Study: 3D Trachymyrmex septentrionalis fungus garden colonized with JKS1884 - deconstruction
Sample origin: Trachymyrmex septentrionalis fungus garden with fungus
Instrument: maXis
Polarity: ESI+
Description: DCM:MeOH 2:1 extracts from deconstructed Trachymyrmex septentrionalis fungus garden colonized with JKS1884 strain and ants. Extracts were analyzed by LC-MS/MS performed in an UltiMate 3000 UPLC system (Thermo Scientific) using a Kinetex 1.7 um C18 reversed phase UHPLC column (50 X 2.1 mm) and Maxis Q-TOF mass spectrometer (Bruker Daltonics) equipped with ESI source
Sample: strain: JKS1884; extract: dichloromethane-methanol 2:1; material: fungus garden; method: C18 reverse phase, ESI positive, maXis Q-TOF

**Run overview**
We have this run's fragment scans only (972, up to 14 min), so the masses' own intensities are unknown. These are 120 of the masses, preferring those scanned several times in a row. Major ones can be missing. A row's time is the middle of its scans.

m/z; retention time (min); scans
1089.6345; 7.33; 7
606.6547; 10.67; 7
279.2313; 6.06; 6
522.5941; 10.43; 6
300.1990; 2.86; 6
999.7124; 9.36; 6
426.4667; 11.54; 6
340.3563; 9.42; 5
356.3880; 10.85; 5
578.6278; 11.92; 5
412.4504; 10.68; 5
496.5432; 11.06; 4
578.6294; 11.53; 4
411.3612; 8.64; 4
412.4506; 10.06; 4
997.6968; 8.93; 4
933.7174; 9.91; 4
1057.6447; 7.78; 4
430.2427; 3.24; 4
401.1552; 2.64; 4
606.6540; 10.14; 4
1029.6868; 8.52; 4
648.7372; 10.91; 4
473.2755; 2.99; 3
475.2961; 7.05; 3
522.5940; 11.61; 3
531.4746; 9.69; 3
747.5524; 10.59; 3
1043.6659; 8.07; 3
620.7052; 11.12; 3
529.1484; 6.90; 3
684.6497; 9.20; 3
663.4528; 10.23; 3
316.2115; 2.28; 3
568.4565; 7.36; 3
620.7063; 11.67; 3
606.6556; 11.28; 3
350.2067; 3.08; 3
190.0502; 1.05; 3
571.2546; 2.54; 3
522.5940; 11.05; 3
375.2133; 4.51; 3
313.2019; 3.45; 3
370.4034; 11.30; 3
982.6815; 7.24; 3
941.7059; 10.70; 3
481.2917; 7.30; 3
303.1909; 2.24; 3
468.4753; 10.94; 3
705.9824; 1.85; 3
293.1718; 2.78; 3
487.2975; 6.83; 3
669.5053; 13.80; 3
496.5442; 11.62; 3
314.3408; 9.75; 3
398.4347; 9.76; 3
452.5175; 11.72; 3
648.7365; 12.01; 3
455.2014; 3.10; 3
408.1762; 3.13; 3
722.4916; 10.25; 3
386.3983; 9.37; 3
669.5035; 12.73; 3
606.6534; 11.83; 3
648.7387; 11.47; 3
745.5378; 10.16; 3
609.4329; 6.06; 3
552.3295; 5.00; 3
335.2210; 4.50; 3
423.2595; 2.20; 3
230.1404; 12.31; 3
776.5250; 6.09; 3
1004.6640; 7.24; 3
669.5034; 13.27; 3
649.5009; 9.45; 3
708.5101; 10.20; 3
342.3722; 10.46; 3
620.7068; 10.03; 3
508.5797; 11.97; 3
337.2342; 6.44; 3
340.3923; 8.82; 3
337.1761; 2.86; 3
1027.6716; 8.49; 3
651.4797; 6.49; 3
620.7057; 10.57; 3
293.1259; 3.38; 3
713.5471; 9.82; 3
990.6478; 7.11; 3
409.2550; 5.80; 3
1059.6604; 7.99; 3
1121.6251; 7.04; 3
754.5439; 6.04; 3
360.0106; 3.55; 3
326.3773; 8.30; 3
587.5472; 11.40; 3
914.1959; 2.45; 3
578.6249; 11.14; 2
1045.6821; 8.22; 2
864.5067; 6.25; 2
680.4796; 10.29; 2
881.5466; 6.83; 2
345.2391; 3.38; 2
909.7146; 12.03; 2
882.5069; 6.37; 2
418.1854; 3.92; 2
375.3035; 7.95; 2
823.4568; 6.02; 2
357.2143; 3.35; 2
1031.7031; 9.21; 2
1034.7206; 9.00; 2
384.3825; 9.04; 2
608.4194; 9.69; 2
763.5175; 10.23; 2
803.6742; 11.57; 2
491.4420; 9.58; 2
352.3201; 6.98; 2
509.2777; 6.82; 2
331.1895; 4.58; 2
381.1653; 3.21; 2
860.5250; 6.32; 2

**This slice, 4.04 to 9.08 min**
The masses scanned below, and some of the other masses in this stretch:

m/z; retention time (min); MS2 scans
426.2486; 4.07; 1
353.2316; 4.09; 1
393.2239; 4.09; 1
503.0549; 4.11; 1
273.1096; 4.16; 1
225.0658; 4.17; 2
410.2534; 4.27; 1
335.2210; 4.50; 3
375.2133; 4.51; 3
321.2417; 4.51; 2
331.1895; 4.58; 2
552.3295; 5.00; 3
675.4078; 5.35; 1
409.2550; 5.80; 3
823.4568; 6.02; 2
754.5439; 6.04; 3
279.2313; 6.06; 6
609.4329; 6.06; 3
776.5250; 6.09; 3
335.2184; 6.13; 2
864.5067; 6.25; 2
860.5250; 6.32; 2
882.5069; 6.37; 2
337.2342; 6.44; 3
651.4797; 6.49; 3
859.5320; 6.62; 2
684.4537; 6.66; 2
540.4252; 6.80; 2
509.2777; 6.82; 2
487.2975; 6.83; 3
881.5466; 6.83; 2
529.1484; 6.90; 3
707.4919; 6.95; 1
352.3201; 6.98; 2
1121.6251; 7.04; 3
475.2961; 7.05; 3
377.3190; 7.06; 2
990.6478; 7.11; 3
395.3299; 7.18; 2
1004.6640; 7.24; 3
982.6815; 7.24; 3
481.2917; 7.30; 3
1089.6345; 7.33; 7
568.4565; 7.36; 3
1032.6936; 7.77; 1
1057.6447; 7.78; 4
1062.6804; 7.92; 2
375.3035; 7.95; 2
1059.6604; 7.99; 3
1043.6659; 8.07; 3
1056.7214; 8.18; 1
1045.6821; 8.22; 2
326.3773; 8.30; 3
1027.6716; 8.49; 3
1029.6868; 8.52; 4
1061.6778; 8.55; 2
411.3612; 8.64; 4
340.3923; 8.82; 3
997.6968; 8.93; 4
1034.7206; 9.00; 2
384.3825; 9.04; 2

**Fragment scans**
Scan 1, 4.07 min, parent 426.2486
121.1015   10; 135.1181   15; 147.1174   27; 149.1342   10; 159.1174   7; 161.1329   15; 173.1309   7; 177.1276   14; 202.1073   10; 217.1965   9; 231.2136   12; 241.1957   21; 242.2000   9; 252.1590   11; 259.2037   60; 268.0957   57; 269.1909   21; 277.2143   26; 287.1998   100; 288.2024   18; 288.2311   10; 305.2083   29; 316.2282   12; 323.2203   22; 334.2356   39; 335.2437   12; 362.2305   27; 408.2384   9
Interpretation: Best ion formula, uncertain: C22H36NO7+.

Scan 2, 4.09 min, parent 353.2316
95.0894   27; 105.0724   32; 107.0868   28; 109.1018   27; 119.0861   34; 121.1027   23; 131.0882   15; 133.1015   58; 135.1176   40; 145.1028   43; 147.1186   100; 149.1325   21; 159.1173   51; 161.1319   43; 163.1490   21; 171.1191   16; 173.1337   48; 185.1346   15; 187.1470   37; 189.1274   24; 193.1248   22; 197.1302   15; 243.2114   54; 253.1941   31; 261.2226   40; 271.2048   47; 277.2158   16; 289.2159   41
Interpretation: C20H33O5+; most likely C20H32O5 as [M+H]+. No structure assigned.

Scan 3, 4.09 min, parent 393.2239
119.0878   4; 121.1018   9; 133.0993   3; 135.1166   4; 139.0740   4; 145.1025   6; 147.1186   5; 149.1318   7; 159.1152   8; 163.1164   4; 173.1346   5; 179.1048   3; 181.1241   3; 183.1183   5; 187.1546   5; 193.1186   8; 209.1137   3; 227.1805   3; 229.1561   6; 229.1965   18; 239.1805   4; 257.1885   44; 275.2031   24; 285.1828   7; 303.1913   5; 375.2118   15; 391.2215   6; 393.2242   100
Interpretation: C20H34NaO6+; most likely C20H34O6 as [M+Na]+. No structure assigned.
Fragment ions:
285.1828 = C17H26NaO2+
275.2031 = C18H27O2+
257.1885 = C16H26NaO+
239.1805 = C18H23+
229.1965 = C17H25+
229.1561 = C14H22NaO+
227.1805 = C17H23+
183.1183 = C14H15+
181.1241 = C11H17O2+
179.1048 = C9H16NaO2+
145.1025 = C11H13+
139.0740 = C6H12NaO2+
135.1166 = C10H15+
121.1018 = C9H13+
Chance of each structure for C20H34O6 [M+Na]+:
grayanotoxin III, CC1(O)CC23CC(O)C4(O)C(CC(O)C4(C)C)C(C)(O)C2CCC1C3O (0.17)
CC1(O)CC23CC1CCC2C(C)(O)C1CC(O)C(C)(C)C1(O)C(O)C3O (0.04)
CC1(O)C2CCC3(O)CC2(CC(O)C2(O)C1CC(O)C2(C)C)CC3(C)O (0.04)
CC1CCC2C(C)(CO)C(O)CCC2(C)C12CCC(CO)(CC(=O)O)O2 (0.03)
none of these (0.72)

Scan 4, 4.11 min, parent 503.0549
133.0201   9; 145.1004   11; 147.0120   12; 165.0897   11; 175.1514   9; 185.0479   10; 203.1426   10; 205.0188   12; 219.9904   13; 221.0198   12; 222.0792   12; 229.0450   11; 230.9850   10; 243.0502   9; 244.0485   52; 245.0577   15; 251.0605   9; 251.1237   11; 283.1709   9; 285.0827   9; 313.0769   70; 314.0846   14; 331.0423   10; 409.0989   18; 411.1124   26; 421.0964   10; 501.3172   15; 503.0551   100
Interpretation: C20H20N2NaO8S2+; most likely C20H20N2O8S2 as [M+Na]+. No structure assigned. Another ion of the same compound would help confirm this.
Fragment ions:
503.0551 = C20H20N2NaO8S2+ (precursor)
409.0989 = C20H20NNaO5S+•
244.0485 = C6H14NO7S+
205.0188 = C8H8NNaO2S+•
165.0897 = C8H14NaO2+
147.0120 = C5H7O3S+

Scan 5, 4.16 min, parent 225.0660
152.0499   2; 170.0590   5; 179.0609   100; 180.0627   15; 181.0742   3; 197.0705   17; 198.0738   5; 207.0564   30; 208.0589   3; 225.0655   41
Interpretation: C13H8N2O2, seen as [M+H]+. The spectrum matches phenazine-1-carboxylic acid, O=C(O)c1cccc2nc3ccccc3nc12 (MSI level 2). (Organoheterocyclic compounds / Diazanaphthalenes).
Fragment ions:
225.0655 = C13H9N2O2+ (precursor)
207.0564 = C13H7N2O+
179.0609 = C12H7N2+
152.0499 = C11H6N+

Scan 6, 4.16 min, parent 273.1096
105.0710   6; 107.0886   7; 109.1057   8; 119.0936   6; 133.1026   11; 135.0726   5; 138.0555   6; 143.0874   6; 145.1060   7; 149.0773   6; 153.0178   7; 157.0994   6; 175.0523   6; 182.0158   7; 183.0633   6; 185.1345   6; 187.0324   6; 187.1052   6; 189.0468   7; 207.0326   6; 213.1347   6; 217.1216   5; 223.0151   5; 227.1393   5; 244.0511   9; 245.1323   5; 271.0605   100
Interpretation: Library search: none. Formula: undetermined. Low-mass fragments fit 133.1026 C10H13+, 105.0710 C8H9+.

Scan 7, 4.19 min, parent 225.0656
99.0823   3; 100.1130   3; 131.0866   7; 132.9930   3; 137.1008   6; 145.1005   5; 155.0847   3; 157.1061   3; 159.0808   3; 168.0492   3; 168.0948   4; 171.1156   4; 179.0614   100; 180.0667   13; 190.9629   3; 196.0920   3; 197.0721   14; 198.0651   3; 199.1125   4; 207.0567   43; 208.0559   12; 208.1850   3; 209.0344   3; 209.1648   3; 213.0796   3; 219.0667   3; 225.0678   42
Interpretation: [M+H]+ of C13H8N2O2; best candidate, uncertain: phenazine-1-carboxylic acid, O=C(O)c1cccc2nc3ccccc3nc12. Likely class: Diazanaphthalenes.
Fragment ions:
225.0678 = C13H9N2O2+ (precursor)
207.0567 = C13H7N2O+
197.0721 = C12H9N2O+
179.0614 = C12H7N2+
Chance of each structure for C13H8N2O2 [M+H]+:
phenazine-1-carboxylic acid, O=C(O)c1cccc2nc3ccccc3nc12 (0.58)
none of these (0.42)

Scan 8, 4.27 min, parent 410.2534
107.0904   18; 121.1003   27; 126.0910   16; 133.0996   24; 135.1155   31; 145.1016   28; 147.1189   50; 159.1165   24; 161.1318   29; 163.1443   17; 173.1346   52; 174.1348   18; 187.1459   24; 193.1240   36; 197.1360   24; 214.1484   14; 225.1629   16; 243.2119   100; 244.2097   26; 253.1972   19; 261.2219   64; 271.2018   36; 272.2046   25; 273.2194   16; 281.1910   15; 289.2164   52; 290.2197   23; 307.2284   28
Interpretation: Best ion formula, uncertain: C22H36NO6+.

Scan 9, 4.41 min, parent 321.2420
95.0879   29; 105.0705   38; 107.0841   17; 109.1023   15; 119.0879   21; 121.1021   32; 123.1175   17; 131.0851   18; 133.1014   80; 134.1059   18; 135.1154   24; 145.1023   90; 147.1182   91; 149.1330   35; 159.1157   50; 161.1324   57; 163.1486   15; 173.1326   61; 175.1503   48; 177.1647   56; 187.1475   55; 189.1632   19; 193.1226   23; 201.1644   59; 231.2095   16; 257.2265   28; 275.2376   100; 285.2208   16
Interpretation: Composition C20H33O3+; not identified further.
Fragment ions:
275.2376 = C19H31O+
257.2265 = C19H29+
201.1644 = C15H21+
193.1226 = C12H17O2+
177.1647 = C13H21+
173.1326 = C13H17+
163.1486 = C12H19+
161.1324 = C12H17+
149.1330 = C11H17+
147.1182 = C11H15+
145.1023 = C11H13+
133.1014 = C10H13+
131.0851 = C10H11+
123.1175 = C9H15+
121.1021 = C9H13+
109.1023 = C8H13+
105.0705 = C8H9+

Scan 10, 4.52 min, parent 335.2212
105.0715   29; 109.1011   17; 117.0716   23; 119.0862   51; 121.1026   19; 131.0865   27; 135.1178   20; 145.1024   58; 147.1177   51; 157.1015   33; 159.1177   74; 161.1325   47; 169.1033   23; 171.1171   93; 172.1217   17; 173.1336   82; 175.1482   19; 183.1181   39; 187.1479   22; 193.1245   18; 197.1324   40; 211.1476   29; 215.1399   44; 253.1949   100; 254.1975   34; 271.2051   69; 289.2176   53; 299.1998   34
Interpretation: Composition C20H31O4+; not identified further.
Fragment ions:
289.2176 = C19H29O2+
253.1949 = C19H25+
187.1479 = C14H19+
183.1181 = C14H15+
175.1482 = C13H19+
173.1336 = C13H17+
171.1171 = C13H15+
161.1325 = C12H17+
159.1177 = C12H15+
157.1015 = C12H13+
147.1177 = C11H15+
145.1024 = C11H13+
135.1178 = C10H15+
131.0865 = C10H11+
121.1026 = C9H13+
119.0862 = C9H11+
109.1011 = C8H13+

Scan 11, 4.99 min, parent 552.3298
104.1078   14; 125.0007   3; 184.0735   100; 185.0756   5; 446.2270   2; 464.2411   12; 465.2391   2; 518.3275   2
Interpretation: C26H51NO9P+; most likely C26H50NO9P as [M+H]+. No structure assigned. Likely class: Glycerophospholipids.
Fragment ions:
464.2411 = C21H39NO8P+
184.0735 = C5H15NO4P+
104.1078 = C5H14NO+

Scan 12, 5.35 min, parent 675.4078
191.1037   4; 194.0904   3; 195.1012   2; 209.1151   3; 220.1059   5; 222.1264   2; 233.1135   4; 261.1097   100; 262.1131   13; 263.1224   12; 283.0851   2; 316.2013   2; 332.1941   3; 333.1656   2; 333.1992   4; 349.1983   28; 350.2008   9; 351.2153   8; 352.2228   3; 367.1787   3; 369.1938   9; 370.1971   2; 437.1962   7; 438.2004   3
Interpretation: Best ion formula, uncertain: C36H60NaO10+.
Fragment ions:
369.1938 = C19H29O7+
351.2153 = C18H32NaO5+
261.1097 = C13H18NaO4+

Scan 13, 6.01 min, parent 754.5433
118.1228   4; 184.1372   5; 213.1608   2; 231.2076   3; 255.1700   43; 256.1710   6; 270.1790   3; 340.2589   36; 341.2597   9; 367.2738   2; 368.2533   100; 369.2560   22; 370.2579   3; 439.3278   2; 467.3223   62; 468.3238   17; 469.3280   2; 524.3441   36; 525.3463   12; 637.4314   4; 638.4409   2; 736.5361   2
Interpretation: [M+H]+ of C38H71N7O8; a weak lead is Hypocrin NPDG C, CCCCCCCC(=O)NC(C)(C)C(=O)NCC(=O)NC(CC(C)C)C(=O)NC(C)(C)C(=O)NCC(=O)NC(C(=O)NC(CO)CC(C)C)C(C)CC or something close to it. Likely class: Polypeptides.

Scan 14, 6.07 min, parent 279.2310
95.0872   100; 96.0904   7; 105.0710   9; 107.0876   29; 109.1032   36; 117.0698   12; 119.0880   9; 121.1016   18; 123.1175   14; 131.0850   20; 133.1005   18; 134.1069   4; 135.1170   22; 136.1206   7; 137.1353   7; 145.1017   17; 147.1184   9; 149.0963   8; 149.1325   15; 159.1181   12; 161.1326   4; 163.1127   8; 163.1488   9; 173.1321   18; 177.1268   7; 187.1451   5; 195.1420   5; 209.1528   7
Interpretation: Composition C18H31O2+; not identified further. A better scan would help confirm this. Much of the strong signal is not assigned to this ion.

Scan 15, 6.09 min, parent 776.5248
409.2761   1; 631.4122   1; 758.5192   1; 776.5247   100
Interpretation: Comes out with scan 13, and the two masses fit one molecule, C38H71N7O8, as [M+H]+ there and [M+Na]+ here. [M+Na]+ of C38H71N7O8; a weak lead is Hypocrin NPDG C, CCCCCCCC(=O)NC(C)(C)C(=O)NCC(=O)NC(CC(C)C)C(=O)NC(C)(C)C(=O)NCC(=O)NC(C(=O)NC(CO)CC(C)C)C(C)CC or something close to it. Likely class: Polypeptides. Another ion of the same compound would help confirm this.
Fragment ions:
776.5247 = C38H71N7NaO8+ (precursor)
758.5192 = C38H69N7NaO7+
409.2761 = C27H37O3+

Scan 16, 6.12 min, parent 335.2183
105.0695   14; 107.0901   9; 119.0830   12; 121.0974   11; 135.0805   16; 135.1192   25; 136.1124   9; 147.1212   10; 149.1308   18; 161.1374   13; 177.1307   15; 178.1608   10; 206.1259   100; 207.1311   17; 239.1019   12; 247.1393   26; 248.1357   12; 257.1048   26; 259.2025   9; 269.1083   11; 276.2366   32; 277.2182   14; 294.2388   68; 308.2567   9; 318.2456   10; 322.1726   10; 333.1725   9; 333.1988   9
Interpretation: Best ion formula, uncertain: C18H32NaO4+. A better scan would help confirm this. Much of the strong signal is not assigned to this ion.

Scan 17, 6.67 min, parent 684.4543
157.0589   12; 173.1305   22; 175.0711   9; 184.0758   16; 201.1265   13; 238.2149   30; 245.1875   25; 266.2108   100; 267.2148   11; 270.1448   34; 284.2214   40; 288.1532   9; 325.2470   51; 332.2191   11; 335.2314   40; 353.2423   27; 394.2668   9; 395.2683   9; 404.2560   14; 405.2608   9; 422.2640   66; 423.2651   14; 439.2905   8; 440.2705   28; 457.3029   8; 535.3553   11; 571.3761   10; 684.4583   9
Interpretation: C34H62N5O9+; most likely C34H61N5O9 as [M+H]+. No structure assigned. Likely class: Peptidomimetics.
Fragment ions:
684.4583 = C34H62N5O9+ (precursor)
571.3761 = C33H51N2O6+
535.3553 = C33H47N2O4+
457.3029 = C22H41N4O6+
405.2608 = C19H37N2O7+
404.2560 = C22H34N3O4+
394.2668 = C16H36N5O6+
332.2191 = C15H30N3O5+
325.2470 = C13H33N4O5+
288.1532 = C7H22N5O7+
270.1448 = C12H20N3O4+
266.2108 = C14H26N4O+•
245.1875 = C12H25N2O3+
201.1265 = C12H15N3+•
184.0758 = C12H10NO+

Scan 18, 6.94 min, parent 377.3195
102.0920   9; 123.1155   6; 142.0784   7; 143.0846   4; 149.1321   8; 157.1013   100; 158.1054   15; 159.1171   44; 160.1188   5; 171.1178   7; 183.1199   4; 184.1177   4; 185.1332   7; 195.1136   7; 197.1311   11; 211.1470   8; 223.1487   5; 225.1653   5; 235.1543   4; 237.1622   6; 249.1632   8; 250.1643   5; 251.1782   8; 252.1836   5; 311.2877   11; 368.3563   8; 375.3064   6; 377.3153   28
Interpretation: Composition C28H41+; not identified further. Another ion of the same compound would help confirm this.
Fragment ions:
225.1653 = C17H21+
223.1487 = C17H19+
185.1332 = C14H17+
171.1178 = C13H15+
159.1171 = C12H15+
157.1013 = C12H13+
149.1321 = C11H17+

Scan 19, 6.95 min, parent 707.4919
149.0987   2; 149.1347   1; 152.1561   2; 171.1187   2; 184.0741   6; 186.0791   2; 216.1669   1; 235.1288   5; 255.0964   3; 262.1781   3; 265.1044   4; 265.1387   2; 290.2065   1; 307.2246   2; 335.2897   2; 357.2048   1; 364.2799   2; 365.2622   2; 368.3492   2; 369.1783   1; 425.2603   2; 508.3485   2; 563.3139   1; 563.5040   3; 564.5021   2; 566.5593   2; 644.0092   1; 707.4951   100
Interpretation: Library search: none. Formula: undetermined.

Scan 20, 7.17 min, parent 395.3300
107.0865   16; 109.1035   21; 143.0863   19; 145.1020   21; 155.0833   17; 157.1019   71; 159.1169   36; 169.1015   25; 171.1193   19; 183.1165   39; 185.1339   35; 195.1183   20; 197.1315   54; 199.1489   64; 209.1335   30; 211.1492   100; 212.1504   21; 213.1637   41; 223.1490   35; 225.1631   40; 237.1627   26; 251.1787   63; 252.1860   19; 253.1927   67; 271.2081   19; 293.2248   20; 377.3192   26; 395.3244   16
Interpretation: Composition C28H43O+; not identified further. Likely class: Steroids and steroid derivatives.
Fragment ions:
271.2081 = C19H27O+
223.1490 = C17H19+
213.1637 = C16H21+
211.1492 = C16H19+
209.1335 = C16H17+
199.1489 = C15H19+
195.1183 = C15H15+
185.1339 = C14H17+
183.1165 = C14H15+
169.1015 = C13H13+
159.1169 = C12H15+
157.1019 = C12H13+
145.1020 = C11H13+
143.0863 = C11H11+
107.0865 = C8H11+
Chance of each structure:
Cerevisterol, CC(C)C(C)C=CC(C)C1CCC2C3=CC(O)C4(O)CC(O)CCC4(C)C3CCC21C as [M+H-2H2O]+ (0.16)
ergosta-5,7,22,24(28)-tetraen-3beta-ol, C=C(C=CC(C)C1CCC2C3=CC=C4CC(O)CCC4(C)C3CCC21C)C(C)C as [M+H]+ (0.14)
2beta,3beta,12alpha-trihydroxyergosta-7,22-diene, CC(C)C(C)C=CC(C)C1CCC2C3=CCC4CC(O)C(O)CC4(C)C3CC(O)C21C as [M+H-2H2O]+ (0.06)
none of these (0.64)

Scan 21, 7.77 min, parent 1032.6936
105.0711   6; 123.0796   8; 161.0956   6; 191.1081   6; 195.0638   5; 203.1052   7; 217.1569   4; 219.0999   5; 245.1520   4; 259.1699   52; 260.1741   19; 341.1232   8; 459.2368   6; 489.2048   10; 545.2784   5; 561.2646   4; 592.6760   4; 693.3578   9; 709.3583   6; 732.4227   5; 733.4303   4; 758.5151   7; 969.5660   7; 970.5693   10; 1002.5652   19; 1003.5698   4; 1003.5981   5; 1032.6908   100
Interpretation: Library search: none. Formula: undetermined. Low-mass fragments fit 105.0711 C8H9+.

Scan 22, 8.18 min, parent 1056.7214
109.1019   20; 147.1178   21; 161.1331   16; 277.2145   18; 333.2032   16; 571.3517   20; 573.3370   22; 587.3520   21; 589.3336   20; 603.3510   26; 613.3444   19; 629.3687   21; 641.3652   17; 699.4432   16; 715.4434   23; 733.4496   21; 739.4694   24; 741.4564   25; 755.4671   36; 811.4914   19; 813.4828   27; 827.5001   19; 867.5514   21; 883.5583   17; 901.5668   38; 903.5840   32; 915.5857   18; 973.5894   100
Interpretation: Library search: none. Formula: undetermined. Low-mass fragments fit 161.1331 C12H17+, 147.1178 C11H15+, 109.1019 C8H13+.

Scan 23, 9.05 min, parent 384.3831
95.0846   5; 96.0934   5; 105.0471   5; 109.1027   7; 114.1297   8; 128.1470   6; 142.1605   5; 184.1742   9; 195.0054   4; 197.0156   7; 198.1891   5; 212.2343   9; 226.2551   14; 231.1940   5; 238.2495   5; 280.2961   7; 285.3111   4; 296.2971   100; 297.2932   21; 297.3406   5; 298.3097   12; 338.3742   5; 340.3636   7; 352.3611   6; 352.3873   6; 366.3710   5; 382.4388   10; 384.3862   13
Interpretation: Composition C24H50NO2+; not identified further.
Fragment ions:
384.3862 = C24H50NO2+ (precursor)
296.2971 = C19H38NO+
226.2551 = C15H32N+
142.1605 = C9H20N+

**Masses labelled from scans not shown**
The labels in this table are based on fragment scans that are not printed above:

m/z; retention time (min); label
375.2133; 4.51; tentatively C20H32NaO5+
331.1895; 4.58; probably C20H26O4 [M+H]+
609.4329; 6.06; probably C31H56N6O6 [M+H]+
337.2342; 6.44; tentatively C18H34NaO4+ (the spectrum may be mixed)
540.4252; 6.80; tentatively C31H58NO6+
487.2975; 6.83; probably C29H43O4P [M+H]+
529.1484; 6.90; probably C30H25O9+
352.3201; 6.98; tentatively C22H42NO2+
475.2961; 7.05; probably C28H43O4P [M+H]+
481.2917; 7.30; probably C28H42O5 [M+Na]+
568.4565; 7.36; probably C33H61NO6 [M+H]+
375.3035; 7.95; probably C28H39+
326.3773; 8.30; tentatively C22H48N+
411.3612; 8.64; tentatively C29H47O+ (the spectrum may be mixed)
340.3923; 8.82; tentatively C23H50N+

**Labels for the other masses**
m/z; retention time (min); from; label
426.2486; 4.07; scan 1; tentatively C22H36NO7+
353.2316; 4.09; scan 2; probably C20H32O5 [M+H]+
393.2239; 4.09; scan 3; probably C20H34O6 [M+Na]+
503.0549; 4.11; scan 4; probably C20H20N2O8S2 [M+Na]+
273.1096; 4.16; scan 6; not assigned
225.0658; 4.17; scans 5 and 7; putatively phenazine-1-carboxylic acid, C13H8N2O2 [M+H]+
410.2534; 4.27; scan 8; tentatively C22H36NO6+
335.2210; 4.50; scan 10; C20H31O4+
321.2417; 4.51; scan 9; C20H33O3+
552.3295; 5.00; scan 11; probably C26H50NO9P [M+H]+
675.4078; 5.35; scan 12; tentatively C36H60NaO10+
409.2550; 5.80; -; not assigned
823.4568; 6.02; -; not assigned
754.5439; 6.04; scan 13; tentatively Hypocrin NPDG C or an isomer, C38H71N7O8 [M+H]+
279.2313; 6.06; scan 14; probably C18H31O2+ (the spectrum may be mixed)
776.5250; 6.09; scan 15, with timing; probably [M+Na]+ of the molecule that gives 754.5439 (tentatively Hypocrin NPDG C or an isomer)
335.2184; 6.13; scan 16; tentatively C18H32NaO4+ (the spectrum may be mixed)
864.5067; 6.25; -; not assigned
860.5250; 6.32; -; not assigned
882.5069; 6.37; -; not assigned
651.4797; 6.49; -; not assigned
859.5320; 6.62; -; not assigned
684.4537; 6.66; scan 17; probably C34H61N5O9 [M+H]+
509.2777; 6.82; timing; probably [M+Na]+ of the molecule that gives 487.2975 (C29H43O4P)
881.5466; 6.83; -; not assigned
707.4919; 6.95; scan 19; not assigned
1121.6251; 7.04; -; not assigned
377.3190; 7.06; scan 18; probably C28H41+
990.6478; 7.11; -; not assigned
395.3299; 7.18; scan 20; C28H43O+
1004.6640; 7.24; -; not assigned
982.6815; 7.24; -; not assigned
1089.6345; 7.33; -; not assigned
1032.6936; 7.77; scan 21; not assigned
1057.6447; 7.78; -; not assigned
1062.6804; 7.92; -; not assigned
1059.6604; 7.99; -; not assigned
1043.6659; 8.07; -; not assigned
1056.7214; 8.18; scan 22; not assigned
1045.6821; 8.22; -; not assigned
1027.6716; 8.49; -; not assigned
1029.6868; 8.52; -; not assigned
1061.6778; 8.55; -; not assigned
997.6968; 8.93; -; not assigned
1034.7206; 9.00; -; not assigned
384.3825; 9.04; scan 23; C24H50NO2+

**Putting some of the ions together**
- At 6.04 min, 2 masses probably come from one molecule, tentatively Hypocrin NPDG C or an isomer (C38H71N7O8): 754.5439 [M+H]+ and 776.5250 [M+Na]+.
- At 6.83 min, 2 masses probably come from one molecule, C29H43O4P: 487.2975 [M+H]+ and 509.2777 [M+Na]+.